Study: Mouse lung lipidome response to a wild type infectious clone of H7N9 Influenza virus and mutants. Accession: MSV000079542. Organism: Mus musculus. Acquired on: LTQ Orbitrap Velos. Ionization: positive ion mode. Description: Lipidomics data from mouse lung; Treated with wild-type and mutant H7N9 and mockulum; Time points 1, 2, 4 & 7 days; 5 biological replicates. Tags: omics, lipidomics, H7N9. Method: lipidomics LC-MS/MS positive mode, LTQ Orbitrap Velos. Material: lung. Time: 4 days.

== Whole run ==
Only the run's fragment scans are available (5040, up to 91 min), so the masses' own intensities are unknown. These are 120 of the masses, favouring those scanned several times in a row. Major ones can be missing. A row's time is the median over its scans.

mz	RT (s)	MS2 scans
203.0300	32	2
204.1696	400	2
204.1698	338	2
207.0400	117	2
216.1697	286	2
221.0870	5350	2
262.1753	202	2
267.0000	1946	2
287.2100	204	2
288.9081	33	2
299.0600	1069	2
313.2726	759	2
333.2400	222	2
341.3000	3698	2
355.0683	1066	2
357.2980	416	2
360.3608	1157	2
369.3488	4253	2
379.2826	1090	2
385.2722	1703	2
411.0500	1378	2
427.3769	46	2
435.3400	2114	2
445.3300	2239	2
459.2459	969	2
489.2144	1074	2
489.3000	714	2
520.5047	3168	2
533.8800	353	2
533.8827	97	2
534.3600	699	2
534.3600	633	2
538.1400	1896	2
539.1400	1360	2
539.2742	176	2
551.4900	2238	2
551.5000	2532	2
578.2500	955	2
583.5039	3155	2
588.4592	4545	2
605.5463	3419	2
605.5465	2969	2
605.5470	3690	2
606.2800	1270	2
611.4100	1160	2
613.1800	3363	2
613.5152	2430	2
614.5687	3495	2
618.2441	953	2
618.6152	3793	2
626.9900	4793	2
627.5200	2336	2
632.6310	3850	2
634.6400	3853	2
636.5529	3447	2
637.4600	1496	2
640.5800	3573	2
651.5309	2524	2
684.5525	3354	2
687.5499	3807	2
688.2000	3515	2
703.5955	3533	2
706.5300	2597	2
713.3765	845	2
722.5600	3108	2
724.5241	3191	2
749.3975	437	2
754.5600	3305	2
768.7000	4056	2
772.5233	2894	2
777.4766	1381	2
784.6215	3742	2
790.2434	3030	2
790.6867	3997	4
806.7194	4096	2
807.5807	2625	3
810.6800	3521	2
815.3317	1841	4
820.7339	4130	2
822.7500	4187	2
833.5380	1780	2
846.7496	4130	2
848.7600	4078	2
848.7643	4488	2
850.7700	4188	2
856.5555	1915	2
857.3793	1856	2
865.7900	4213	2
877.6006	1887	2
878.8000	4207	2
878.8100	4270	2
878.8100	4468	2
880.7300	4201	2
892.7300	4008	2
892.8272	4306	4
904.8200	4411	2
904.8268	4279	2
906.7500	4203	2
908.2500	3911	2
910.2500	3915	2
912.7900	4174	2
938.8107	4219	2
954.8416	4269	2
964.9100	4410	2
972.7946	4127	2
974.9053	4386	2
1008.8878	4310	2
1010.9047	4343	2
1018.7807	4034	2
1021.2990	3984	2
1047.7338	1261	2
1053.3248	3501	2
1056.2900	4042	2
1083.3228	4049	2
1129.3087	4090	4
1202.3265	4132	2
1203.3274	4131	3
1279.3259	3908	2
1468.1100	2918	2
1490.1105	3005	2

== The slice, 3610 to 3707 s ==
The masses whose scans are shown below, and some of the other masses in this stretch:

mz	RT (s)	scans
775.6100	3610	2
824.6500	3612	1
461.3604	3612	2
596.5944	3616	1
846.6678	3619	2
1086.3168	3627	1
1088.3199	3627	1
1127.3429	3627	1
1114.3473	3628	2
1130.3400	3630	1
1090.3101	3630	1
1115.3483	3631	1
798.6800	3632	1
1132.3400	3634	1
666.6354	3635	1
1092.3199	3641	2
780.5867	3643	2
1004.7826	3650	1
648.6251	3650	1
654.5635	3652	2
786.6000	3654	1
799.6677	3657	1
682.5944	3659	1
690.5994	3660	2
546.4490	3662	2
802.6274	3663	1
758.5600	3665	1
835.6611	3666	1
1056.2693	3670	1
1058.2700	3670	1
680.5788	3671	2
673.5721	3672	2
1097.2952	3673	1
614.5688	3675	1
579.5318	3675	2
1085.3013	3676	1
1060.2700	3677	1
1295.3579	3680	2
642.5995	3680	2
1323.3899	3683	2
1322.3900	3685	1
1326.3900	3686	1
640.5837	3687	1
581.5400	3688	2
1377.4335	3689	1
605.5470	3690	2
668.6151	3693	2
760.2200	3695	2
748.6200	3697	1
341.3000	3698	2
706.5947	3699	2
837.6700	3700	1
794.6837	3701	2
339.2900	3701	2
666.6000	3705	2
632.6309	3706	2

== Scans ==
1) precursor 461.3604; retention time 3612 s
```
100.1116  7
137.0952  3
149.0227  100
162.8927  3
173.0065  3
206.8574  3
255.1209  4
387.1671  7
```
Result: Ion C29H49O4+, likely [M+H]+ of C29H48O4; structure open.
Assigned peaks:
- 149.0227 C8H5O3+
Structure candidates for C29H48O4 [M+H]+, most likely first:
- 1-O-decyl 2-O-undecyl benzene-1,2-dicarboxylate, CCCCCCCCCCCOC(=O)c1ccccc1C(=O)OCCCCCCCCCC, p=16%
- 2-henicosoxycarbonylbenzoic acid, CCCCCCCCCCCCCCCCCCCCCOC(=O)c1ccccc1C(=O)O, p=10%
- 2-O-heptan-2-yl 1-O-tetradecyl benzene-1,2-dicarboxylate, CCCCCCCCCCCCCCOC(=O)c1ccccc1C(=O)OC(C)CCCCC, p=3%
- none of these, p=71%

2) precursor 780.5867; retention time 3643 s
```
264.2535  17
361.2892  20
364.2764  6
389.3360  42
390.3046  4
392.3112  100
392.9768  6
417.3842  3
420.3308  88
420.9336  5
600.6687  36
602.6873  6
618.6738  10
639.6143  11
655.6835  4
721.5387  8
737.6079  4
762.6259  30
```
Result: Best ion formula, uncertain: C45H83NO7P+.

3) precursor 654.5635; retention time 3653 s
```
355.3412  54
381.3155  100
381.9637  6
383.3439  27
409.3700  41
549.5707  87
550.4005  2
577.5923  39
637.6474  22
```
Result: The ion is C39H76NO6+. A better scan would help confirm this.

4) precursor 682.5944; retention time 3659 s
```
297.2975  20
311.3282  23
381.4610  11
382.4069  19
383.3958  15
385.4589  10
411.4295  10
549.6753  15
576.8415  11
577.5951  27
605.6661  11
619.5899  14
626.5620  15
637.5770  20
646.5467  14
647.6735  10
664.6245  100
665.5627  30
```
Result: Best ion formula, uncertain: C41H80NO6+.

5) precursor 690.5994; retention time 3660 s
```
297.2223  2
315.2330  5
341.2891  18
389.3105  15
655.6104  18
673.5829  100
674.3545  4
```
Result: Best ion formula, uncertain: C43H80NO5+.

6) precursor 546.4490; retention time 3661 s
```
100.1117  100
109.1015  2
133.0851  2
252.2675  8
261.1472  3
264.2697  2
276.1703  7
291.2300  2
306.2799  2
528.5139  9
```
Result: Best ion formula, uncertain: C34H60NO4+. A better scan would help confirm this.
Assigned peaks:
- 100.1117 C6H14N+
- 252.2675 C17H34N+

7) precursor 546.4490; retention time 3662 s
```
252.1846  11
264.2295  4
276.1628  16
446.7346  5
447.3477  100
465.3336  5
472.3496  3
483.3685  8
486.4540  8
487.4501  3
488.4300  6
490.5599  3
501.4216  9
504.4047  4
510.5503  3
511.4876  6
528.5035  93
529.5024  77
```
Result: Best ion formula, uncertain: C34H60NO4+.

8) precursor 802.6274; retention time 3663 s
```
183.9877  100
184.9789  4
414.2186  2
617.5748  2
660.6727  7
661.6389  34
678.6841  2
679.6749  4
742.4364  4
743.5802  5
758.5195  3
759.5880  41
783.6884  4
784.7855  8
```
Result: Best ion formula, uncertain: C45H89NO8P+. A better scan would help confirm this.

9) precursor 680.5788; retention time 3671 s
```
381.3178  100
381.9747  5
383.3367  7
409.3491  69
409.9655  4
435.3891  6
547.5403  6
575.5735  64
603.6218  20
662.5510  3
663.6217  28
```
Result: The ion is C41H78NO6+. A better scan would help confirm this.

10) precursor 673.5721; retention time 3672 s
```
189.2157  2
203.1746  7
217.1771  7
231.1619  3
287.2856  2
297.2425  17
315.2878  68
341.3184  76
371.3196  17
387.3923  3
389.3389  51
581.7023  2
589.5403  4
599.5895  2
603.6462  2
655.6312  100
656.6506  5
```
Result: The ion is C43H77O5+. Class: Glycerolipids. A better scan would help confirm this.
Assigned peaks:
- 297.2425 C18H33O3+
- 315.2878 C19H39O3+
- 341.3184 C25H41+
- 389.3389 C26H45O2+

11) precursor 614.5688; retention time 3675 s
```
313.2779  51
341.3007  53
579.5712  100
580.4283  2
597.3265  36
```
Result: The ion is C37H76NO5+. A better scan would help confirm this. Some main peaks are unassigned, so the spectrum may be mixed.

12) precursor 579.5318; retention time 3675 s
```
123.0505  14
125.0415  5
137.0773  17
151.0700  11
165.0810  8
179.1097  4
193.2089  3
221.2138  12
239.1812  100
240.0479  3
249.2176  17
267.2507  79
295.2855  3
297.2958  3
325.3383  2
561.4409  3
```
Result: The ion is C37H71O4+. A better scan would help confirm this.

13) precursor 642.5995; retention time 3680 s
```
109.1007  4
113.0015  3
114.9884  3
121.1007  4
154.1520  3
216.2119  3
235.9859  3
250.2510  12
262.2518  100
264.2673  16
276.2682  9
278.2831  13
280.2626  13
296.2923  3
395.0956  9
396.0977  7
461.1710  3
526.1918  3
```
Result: Best ion formula, uncertain: C39H80NO5+. A better scan would help confirm this.
Assigned peaks:
- 121.1007 C9H13+
- 250.2510 C17H32N+
- 262.2518 C18H32N+
- 264.2673 C18H34N+
- 276.2682 C19H34N+
- 278.2831 C19H36N+
- 280.2626 C18H34NO+

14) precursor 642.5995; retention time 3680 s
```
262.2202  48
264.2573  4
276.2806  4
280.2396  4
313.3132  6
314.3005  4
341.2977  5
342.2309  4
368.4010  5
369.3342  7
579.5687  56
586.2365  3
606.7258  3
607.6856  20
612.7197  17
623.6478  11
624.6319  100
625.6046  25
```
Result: Best ion formula, uncertain: C39H80NO5+. Some main peaks are unassigned, so the spectrum may be mixed.

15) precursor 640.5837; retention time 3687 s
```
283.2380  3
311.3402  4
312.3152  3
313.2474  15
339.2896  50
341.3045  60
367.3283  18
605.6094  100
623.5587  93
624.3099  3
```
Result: The ion is C39H78NO5+. Class: Glycerolipids.
Assigned peaks:
- 339.2896 C21H39O3+
- 341.3045 C21H41O3+
- 623.5587 C39H75O5+ (loss of NH3)

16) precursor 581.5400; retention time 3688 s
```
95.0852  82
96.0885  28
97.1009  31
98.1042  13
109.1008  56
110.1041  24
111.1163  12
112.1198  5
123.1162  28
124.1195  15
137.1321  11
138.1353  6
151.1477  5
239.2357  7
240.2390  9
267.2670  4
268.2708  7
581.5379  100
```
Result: Low-mass fragments fit 151.1477 C11H19+, 137.1321 C10H17+, 123.1162 C9H15+, 111.1163 C8H15+, 109.1008 C8H13+, 97.1009 C7H13+, 95.0852 C7H11+.

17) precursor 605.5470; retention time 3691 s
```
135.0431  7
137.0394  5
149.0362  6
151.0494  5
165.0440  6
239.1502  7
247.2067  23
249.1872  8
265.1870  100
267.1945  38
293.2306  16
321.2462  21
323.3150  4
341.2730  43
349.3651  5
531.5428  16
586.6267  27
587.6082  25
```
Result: The ion is C39H73O4+. A better scan would help confirm this.

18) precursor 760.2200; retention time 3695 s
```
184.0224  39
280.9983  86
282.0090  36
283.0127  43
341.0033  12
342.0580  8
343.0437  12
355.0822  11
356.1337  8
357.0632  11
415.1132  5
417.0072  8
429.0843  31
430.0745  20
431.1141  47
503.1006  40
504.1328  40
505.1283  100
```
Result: Reads as siloxane background ion. A better scan would help confirm this.

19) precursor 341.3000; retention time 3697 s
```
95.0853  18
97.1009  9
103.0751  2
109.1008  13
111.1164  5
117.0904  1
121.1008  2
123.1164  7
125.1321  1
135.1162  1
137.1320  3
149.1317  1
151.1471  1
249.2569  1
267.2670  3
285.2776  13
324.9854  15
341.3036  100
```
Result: Low-mass fragments fit 137.1320 C10H17+, 135.1162 C10H15+, 123.1164 C9H15+, 121.1008 C9H13+, 111.1164 C8H15+, 109.1008 C8H13+, 103.0751 C5H11O2+, 97.1009 C7H13+, 95.0853 C7H11+.

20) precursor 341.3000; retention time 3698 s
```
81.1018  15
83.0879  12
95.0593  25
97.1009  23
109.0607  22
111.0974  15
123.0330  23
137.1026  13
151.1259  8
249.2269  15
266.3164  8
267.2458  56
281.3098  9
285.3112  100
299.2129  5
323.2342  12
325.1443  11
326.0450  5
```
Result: Low-mass fragments fit 97.1009 C7H13+, 95.0593 C5H7N2+.

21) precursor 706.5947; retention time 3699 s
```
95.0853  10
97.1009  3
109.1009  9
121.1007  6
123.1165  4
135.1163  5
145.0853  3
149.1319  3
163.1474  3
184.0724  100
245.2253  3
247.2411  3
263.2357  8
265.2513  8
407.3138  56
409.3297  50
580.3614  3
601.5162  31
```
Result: Low-mass fragments fit 135.1163 C10H15+, 121.1007 C9H13+, 109.1009 C8H13+, 95.0853 C7H11+.

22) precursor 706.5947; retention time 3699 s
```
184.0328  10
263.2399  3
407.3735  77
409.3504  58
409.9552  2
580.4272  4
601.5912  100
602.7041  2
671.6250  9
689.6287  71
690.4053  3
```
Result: The ion is C43H80NO6+. A better scan would help confirm this.
Assigned peaks:
- 601.5912 C41H77O2+ (loss of C2H3NO4)

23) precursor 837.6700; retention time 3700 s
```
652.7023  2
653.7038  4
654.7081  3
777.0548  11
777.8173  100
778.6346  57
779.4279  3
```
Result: Best ion formula, uncertain: C47H93N2NaO6P+. What was isolated is the M+2 isotope of that ion.

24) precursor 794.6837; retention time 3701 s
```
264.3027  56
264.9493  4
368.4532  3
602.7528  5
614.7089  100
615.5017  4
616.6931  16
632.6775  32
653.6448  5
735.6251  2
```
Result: The ion is C48H92NO7+. A better scan would help confirm this. Some main peaks are unassigned, so the spectrum may be mixed.

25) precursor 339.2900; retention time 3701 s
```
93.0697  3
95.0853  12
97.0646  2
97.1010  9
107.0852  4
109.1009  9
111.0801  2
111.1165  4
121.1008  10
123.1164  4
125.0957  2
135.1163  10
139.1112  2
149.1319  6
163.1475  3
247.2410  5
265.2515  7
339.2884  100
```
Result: Low-mass fragments fit 163.1475 C12H19+, 149.1319 C11H17+, 139.1112 C9H15O+, 135.1163 C10H15+, 125.0957 C8H13O+, 123.1164 C9H15+, 121.1008 C9H13+, 111.1165 C8H15+, 111.0801 C7H11O+, 109.1009 C8H13+, 107.0852 C8H11+, 97.1010 C7H13+, 97.0646 C6H9O+, 95.0853 C7H11+, 93.0697 C7H9+.

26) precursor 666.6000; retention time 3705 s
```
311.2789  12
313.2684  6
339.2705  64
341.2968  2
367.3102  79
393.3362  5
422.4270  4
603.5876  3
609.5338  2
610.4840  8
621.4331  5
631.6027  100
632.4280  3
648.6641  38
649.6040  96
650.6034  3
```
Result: Best ion formula, uncertain: C41H80NO5+.

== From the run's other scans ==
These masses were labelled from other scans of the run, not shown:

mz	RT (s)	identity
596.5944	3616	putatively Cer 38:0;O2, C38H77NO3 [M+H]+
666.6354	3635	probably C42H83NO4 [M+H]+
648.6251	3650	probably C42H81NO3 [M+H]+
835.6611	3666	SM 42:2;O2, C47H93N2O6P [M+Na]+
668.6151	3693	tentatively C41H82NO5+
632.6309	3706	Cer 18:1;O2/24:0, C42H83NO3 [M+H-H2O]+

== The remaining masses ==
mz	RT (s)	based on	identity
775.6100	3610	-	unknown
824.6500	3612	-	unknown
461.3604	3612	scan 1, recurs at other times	probably C29H48O4 [M+H]+ (perhaps background, or a peak's tail)
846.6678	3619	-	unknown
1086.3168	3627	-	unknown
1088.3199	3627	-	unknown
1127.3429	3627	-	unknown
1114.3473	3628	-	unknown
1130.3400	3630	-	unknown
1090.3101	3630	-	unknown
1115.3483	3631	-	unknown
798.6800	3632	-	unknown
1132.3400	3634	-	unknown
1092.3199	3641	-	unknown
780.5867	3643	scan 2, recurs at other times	tentatively C45H83NO7P+ (perhaps background, or a peak's tail)
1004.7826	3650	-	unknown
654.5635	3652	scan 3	probably C39H76NO6+
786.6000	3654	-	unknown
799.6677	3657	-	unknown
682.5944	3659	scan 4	tentatively C41H80NO6+
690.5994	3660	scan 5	tentatively C43H80NO5+
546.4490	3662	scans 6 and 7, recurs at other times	tentatively C34H60NO4+ (perhaps background, or a peak's tail)
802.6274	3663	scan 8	tentatively C45H89NO8P+
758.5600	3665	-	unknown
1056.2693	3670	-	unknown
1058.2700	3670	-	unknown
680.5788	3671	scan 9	probably C41H78NO6+
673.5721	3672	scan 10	probably C43H77O5+
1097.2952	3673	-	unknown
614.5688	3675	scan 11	probably C37H76NO5+ (the spectrum may be mixed)
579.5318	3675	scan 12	probably C37H71O4+
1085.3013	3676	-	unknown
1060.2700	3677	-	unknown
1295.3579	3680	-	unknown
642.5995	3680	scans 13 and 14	tentatively C39H80NO5+
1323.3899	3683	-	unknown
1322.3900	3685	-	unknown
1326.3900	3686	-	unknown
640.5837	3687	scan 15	C39H78NO5+
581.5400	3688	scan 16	unknown
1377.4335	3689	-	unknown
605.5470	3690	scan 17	probably C39H73O4+
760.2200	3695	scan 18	probably a siloxane background ion
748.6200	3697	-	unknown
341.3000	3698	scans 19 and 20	unknown
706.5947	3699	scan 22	probably C43H80NO6+
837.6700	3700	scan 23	perhaps an isotope peak of C47H93N2NaO6P+
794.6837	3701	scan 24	probably C48H92NO7+ (the spectrum may be mixed)
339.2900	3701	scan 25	unknown
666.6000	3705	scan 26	tentatively C41H80NO5+